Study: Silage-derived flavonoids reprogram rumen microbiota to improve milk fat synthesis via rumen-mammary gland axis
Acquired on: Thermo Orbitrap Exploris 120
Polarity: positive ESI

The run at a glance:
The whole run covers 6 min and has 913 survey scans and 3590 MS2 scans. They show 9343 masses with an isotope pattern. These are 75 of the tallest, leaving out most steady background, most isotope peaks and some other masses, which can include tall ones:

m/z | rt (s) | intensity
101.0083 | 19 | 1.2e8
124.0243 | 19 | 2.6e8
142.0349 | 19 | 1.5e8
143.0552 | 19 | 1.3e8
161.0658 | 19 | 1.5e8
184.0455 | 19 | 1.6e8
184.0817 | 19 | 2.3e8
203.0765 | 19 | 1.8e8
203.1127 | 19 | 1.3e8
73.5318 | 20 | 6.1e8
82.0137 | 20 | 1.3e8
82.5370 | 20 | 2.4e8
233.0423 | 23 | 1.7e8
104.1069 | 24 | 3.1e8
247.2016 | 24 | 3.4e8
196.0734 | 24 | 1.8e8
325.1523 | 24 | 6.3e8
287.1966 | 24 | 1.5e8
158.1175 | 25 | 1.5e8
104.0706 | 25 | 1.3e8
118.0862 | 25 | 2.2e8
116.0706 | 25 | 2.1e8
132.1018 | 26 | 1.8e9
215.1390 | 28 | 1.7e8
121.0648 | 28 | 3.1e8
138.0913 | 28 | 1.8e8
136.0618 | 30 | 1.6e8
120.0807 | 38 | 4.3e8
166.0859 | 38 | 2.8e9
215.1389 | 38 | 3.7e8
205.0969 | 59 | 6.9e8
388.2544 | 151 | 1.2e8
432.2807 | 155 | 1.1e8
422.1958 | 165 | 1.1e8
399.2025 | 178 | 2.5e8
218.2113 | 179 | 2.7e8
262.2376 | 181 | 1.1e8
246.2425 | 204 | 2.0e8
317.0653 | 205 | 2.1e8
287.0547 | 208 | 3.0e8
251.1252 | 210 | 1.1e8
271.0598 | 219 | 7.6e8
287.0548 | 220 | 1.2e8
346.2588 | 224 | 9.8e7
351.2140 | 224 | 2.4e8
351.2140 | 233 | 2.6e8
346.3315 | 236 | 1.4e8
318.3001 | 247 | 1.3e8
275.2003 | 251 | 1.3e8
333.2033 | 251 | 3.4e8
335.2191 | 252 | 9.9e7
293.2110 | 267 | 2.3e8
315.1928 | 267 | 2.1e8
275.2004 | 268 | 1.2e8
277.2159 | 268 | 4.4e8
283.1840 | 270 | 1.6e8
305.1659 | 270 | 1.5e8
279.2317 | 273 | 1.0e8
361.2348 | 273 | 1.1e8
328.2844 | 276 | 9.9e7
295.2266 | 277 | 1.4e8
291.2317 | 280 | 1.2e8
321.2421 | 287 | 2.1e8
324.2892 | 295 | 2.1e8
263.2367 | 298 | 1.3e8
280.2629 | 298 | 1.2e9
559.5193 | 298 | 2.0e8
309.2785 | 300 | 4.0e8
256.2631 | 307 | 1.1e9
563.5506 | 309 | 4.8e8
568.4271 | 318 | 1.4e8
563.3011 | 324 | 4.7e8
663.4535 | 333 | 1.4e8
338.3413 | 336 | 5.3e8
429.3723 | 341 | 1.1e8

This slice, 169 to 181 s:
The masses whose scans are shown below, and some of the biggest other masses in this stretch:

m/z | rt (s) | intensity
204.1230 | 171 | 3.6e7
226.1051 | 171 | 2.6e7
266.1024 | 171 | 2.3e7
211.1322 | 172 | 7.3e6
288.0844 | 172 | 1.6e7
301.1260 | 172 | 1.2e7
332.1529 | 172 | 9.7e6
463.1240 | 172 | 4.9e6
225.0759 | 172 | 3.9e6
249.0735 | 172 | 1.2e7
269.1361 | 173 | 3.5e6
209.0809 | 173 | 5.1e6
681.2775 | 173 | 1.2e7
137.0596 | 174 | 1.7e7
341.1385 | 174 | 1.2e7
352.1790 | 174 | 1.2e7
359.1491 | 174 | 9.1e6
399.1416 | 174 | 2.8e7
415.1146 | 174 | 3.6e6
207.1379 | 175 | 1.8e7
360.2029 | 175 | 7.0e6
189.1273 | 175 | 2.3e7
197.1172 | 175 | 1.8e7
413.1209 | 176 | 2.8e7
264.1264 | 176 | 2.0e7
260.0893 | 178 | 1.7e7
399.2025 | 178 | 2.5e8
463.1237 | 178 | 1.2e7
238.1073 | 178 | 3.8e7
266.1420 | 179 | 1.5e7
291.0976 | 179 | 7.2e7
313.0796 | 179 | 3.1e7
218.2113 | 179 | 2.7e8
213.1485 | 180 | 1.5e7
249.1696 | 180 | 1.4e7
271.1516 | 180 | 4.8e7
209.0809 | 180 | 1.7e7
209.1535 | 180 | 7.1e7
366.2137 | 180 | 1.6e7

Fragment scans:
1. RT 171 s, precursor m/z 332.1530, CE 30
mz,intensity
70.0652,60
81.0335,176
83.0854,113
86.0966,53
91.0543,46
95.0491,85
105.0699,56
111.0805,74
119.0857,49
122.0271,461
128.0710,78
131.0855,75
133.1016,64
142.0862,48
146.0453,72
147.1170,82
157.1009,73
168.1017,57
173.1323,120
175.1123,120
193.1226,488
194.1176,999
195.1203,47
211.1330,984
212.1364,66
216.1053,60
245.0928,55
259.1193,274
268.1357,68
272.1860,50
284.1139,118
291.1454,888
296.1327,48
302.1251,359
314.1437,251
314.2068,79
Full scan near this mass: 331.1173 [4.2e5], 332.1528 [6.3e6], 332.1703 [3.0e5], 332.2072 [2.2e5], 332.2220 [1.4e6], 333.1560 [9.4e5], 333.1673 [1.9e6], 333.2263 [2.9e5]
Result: Mass differences fit H2O to 314.1437. Small ions: 173.1323 C13H17+, 147.1170 C11H15+, 95.0491 C6H7O+, 83.0854 C6H11+, 81.0335 C5H5O+.

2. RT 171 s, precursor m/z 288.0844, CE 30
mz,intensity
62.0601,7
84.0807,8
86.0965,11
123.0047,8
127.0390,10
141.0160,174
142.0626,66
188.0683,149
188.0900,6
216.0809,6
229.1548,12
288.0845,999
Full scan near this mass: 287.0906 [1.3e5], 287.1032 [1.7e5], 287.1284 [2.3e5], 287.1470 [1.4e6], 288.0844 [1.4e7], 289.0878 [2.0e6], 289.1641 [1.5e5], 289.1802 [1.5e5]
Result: Fragment formulas: 188.0683 C9H11NNaO2+, 142.0626 C8H9NNa+, 141.0160 C4H6NaO4+. [M+Na]+ of C13H15NO5, probably N-succinyl-phenylalanine, O=C(O)CCC(=O)NC(Cc1ccccc1)C(=O)O. Estimated probability 0.79. Class: Carboxylic acids and derivatives.
Structure candidates for C13H15NO5 [M+Na]+, most likely first: N-succinyl-phenylalanine, O=C(O)CCC(=O)NC(Cc1ccccc1)C(=O)O 0.79; not listed 0.21

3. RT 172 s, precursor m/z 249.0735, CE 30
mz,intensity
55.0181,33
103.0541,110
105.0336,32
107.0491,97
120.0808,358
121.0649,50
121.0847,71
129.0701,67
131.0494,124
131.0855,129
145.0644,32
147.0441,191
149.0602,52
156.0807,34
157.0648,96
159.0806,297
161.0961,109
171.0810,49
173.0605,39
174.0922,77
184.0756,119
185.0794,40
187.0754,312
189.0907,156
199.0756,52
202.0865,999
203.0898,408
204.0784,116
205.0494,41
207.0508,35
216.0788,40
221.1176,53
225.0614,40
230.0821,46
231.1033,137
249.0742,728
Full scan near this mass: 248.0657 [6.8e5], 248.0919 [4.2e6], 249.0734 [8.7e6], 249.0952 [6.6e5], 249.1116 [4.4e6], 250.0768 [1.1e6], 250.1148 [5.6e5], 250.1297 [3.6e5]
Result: Small ions: 121.0649 C8H9O+, 107.0491 C7H7O+, 103.0541 C8H7+.

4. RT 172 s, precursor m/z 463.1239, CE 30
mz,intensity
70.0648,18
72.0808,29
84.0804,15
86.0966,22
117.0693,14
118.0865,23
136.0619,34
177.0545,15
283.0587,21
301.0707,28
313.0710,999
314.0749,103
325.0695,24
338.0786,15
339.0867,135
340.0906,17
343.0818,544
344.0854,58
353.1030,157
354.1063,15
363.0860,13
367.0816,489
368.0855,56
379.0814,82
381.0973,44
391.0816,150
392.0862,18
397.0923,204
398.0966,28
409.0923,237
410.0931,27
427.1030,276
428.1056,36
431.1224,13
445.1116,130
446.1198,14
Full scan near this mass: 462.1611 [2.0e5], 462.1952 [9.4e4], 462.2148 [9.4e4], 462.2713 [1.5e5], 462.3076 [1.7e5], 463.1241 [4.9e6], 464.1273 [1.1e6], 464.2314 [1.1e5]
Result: Composition C22H23O11+; not identified further. Estimated probability 1.00. Class: Flavonoids.

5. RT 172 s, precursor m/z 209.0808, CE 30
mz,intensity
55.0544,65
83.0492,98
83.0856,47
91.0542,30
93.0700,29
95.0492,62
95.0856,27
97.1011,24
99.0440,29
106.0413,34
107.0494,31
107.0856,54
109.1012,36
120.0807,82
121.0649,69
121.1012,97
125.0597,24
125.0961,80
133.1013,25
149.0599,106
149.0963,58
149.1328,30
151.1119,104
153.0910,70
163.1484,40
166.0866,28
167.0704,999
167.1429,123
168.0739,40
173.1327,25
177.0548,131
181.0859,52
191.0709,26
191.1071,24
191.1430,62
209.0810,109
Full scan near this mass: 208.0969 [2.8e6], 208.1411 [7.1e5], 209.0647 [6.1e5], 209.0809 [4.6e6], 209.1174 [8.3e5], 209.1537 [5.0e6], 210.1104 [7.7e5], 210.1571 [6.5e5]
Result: Composition C11H13O4+; not identified further. Estimated probability 1.00.

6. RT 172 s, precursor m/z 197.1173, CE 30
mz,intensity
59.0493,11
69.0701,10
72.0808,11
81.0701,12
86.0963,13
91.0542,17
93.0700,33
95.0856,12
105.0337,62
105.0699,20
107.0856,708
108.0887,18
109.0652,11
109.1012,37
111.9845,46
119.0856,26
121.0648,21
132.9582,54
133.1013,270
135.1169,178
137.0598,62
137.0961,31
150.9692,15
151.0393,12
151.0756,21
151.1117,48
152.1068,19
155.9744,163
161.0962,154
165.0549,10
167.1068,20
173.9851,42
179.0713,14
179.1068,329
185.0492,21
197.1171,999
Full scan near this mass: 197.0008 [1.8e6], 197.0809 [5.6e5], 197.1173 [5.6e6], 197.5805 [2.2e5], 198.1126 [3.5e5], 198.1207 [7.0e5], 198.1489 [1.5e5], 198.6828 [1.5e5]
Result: C11H16O3, [M+H]+: Loliolide or an isomer (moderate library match). C1=C2C(C)(C)CC(O)CC2(C)OC1=O. Compound class: Organoheterocyclic compounds / Benzofurans.

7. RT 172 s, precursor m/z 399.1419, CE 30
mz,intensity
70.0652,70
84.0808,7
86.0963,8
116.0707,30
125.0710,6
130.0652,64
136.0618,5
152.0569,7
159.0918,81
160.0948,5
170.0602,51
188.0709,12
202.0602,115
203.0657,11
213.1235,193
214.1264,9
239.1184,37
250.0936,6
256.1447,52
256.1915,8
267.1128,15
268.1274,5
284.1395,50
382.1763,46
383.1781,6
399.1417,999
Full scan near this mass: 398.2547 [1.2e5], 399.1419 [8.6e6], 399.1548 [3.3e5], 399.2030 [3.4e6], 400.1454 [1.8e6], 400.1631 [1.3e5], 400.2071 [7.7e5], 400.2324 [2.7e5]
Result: Small ions: 159.0918 C10H11N2+, 130.0652 C9H8N+, 116.0707 C5H10NO2+, 70.0652 C4H8N+.

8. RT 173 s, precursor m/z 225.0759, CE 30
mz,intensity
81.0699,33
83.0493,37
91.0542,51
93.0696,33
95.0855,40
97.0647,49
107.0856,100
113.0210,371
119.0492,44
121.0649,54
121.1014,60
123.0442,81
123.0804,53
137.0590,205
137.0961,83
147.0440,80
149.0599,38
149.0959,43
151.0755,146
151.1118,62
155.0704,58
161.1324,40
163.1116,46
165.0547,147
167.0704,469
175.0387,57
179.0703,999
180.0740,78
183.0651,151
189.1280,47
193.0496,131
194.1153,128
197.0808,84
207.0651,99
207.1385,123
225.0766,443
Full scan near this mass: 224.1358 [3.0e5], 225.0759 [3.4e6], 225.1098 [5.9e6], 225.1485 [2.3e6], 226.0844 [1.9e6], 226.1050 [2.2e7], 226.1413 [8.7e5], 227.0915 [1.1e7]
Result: Mass differences fit CH2O2 to 179.0703. Fragment formulas: 179.0703 C10H11O3+, 167.0704 C9H11O3+. Likely formula C11H12O5 ([M+H]+, ion C11H13O5+). Estimated probability 0.83. The spectrum may be mixed.

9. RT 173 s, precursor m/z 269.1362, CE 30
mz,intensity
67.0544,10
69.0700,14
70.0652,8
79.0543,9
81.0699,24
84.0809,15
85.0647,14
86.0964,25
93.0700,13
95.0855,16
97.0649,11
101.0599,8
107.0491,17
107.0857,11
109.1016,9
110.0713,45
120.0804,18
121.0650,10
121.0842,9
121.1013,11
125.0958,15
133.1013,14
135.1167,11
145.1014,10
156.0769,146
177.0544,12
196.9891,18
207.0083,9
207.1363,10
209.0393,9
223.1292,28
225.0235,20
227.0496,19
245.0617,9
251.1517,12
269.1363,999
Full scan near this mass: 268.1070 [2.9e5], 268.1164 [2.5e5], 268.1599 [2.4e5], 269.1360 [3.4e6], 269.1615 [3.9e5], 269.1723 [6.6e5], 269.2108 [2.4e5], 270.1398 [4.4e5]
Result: Tentative formulas, best first: C10H17N6O3+, score 0.52. Top candidate: [M+H]+ of C10H16N6O3. Assuming C10H17N6O3+: assigned product ions: 156.0769 C6H10N3O2+, 110.0713 C5H8N3+, 86.0964 C5H12N+, 84.0809 C5H10N+, 81.0699 C6H9+, 69.0700 C5H9+.

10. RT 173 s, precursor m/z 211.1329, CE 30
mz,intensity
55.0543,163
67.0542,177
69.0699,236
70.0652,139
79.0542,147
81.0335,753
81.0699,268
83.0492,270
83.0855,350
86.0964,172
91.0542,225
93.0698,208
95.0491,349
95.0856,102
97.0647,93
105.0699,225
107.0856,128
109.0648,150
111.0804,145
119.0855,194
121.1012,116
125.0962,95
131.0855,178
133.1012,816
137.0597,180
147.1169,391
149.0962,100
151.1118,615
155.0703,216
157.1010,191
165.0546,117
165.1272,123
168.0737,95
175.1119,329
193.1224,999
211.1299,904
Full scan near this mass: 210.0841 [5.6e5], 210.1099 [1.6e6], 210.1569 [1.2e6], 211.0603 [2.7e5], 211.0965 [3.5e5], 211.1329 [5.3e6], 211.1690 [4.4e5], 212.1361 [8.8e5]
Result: Mass differences fit H2O to 193.1224, 2 H2O to 175.1119, C2H4O2 to 151.1118, CH2O2 + H2O to 147.1169. Small ions: 151.1118 C10H15O+, 147.1169 C11H15+, 133.1012 C10H13+, 83.0855 C6H11+, 81.0335 C5H5O+.

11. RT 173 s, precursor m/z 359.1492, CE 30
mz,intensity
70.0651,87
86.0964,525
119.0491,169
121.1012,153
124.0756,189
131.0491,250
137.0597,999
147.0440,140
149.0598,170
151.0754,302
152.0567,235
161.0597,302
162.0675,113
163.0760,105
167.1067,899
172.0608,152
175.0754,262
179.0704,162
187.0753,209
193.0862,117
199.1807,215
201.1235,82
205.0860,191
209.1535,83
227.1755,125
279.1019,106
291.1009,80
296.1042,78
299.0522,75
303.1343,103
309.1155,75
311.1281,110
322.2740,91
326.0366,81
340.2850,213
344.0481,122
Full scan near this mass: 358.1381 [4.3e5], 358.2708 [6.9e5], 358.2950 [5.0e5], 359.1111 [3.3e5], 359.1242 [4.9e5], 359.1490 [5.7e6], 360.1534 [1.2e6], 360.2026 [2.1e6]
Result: Small ions: 172.0608 C7H10NO4+, 124.0756 C7H10NO+, 121.1012 C9H13+, 86.0964 C5H12N+, 70.0651 C4H8N+.

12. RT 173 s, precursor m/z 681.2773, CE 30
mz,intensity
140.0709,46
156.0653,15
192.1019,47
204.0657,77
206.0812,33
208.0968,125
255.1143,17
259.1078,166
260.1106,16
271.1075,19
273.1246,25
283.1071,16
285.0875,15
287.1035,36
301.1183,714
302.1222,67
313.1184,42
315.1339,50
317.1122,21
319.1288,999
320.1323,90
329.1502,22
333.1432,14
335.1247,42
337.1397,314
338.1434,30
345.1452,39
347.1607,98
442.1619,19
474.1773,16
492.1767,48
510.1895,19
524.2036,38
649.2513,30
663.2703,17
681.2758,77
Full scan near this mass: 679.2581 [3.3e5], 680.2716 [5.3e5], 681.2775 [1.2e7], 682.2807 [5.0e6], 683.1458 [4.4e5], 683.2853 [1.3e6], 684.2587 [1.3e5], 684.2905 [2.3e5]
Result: Tentative formulas, best first: C34H41N4O11+, score 0.16.

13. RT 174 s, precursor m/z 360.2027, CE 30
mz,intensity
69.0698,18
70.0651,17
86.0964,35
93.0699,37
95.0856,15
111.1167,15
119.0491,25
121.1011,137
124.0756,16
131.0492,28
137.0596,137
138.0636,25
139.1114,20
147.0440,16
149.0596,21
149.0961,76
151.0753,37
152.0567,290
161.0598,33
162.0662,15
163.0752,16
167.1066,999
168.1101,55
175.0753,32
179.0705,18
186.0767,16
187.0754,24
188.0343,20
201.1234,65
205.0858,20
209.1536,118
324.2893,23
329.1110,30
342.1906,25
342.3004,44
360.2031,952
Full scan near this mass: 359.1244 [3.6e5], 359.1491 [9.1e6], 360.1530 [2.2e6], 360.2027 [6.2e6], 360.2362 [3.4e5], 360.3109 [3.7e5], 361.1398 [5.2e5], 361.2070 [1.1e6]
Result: Small ions: 149.0961 C10H13O+, 121.1011 C9H13+. Tentative formulas, best first: C17H30NO7+, score 0.29.

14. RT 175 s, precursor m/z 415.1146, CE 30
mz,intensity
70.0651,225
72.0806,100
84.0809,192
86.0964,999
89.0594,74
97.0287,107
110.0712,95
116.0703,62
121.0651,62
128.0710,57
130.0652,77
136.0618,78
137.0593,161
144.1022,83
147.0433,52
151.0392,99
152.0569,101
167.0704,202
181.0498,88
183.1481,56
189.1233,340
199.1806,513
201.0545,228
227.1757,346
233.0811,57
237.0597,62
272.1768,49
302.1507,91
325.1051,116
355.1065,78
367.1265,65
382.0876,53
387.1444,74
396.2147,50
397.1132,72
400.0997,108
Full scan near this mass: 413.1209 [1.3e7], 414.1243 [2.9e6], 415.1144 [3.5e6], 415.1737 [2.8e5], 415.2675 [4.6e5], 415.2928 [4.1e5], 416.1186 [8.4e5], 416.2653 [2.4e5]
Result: Small ions: 97.0287 C5H5O2+, 86.0964 C5H12N+, 84.0809 C5H10N+, 72.0806 C4H10N+, 70.0651 C4H8N+.

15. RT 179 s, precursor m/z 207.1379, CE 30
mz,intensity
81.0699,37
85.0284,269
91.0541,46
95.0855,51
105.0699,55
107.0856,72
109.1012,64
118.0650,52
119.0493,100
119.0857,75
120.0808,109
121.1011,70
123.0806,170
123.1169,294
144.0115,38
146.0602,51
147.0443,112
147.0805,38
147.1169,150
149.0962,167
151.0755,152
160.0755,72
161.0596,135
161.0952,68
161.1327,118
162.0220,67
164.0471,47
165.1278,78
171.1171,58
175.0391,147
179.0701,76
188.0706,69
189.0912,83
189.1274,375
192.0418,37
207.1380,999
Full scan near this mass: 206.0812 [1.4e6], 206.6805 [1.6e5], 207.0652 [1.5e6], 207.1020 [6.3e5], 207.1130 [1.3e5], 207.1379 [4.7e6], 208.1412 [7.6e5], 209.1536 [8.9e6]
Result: Assigned product ions: 189.1274 C13H17O+, 123.1169 C9H15+, 123.0806 C8H11O+, 85.0284 C4H5O2+. Precursor ion composition C13H19O2+; no structure assigned.

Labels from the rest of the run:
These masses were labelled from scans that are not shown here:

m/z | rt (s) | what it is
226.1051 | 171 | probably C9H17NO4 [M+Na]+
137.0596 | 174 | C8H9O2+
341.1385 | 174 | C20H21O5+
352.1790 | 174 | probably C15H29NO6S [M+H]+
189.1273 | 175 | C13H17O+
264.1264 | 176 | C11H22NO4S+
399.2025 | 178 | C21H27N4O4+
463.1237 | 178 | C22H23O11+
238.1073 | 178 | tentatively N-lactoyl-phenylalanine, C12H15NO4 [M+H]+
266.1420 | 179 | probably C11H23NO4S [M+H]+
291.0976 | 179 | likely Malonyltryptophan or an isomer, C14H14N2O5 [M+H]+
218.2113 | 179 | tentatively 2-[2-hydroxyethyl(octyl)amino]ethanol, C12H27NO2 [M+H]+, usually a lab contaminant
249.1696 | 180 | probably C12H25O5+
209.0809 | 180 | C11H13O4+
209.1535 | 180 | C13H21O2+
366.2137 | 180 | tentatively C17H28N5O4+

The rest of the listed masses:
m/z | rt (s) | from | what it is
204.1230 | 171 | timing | probably [M+H]+ of the molecule that gives 226.1051 (C9H17NO4)
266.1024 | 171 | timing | probably [M+H]+ of the molecule that gives 288.0844 (likely N-succinyl-phenylalanine)
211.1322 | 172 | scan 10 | no label
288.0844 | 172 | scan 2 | likely N-succinyl-phenylalanine, C13H15NO5 [M+Na]+
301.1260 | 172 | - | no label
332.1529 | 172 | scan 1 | no label
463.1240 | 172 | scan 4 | C22H23O11+
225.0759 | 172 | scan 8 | probably C11H12O5 [M+H]+ (the spectrum may be mixed)
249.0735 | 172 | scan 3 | no label
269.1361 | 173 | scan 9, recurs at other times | no label (perhaps background, or a peak's tail)
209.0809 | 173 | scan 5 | C11H13O4+
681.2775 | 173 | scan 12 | no label
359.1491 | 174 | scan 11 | no label
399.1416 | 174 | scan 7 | no label
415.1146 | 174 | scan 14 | no label
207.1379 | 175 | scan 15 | C13H19O2+
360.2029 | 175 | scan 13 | no label
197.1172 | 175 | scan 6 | tentatively Loliolide or an isomer, C11H16O3 [M+H]+
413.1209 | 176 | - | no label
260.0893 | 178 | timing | probably [M+Na]+ of the molecule that gives 238.1073 (tentatively N-lactoyl-phenylalanine)
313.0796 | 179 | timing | probably [M+Na]+ of the molecule that gives 291.0976 (likely Malonyltryptophan or an isomer)
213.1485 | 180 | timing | probably [M+H-2H2O]+ of the molecule that gives 249.1696 (C12H24O5)
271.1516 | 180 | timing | probably [M+Na]+ of the molecule that gives 249.1696 (C12H24O5)

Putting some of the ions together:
- At 171 s, 2 masses probably come from one molecule, C9H17NO4: 226.1051 [M+Na]+ and 204.1230 [M+H]+.
- At 172 s, 2 masses probably come from one molecule, likely N-succinyl-phenylalanine (C13H15NO5): 288.0844 [M+Na]+ and 266.1024 [M+H]+.
- At 178 s, 2 masses probably come from one molecule, tentatively N-lactoyl-phenylalanine (C12H15NO4): 238.1073 [M+H]+ and 260.0893 [M+Na]+.
- At 179 s, 2 masses probably come from one molecule, likely Malonyltryptophan or an isomer (C14H14N2O5): 291.0976 [M+H]+ and 313.0796 [M+Na]+.
- At 180 s, 3 masses probably come from one molecule, C12H24O5: 249.1696 [M+H]+, 271.1516 [M+Na]+ and 213.1485 [M+H-2H2O]+.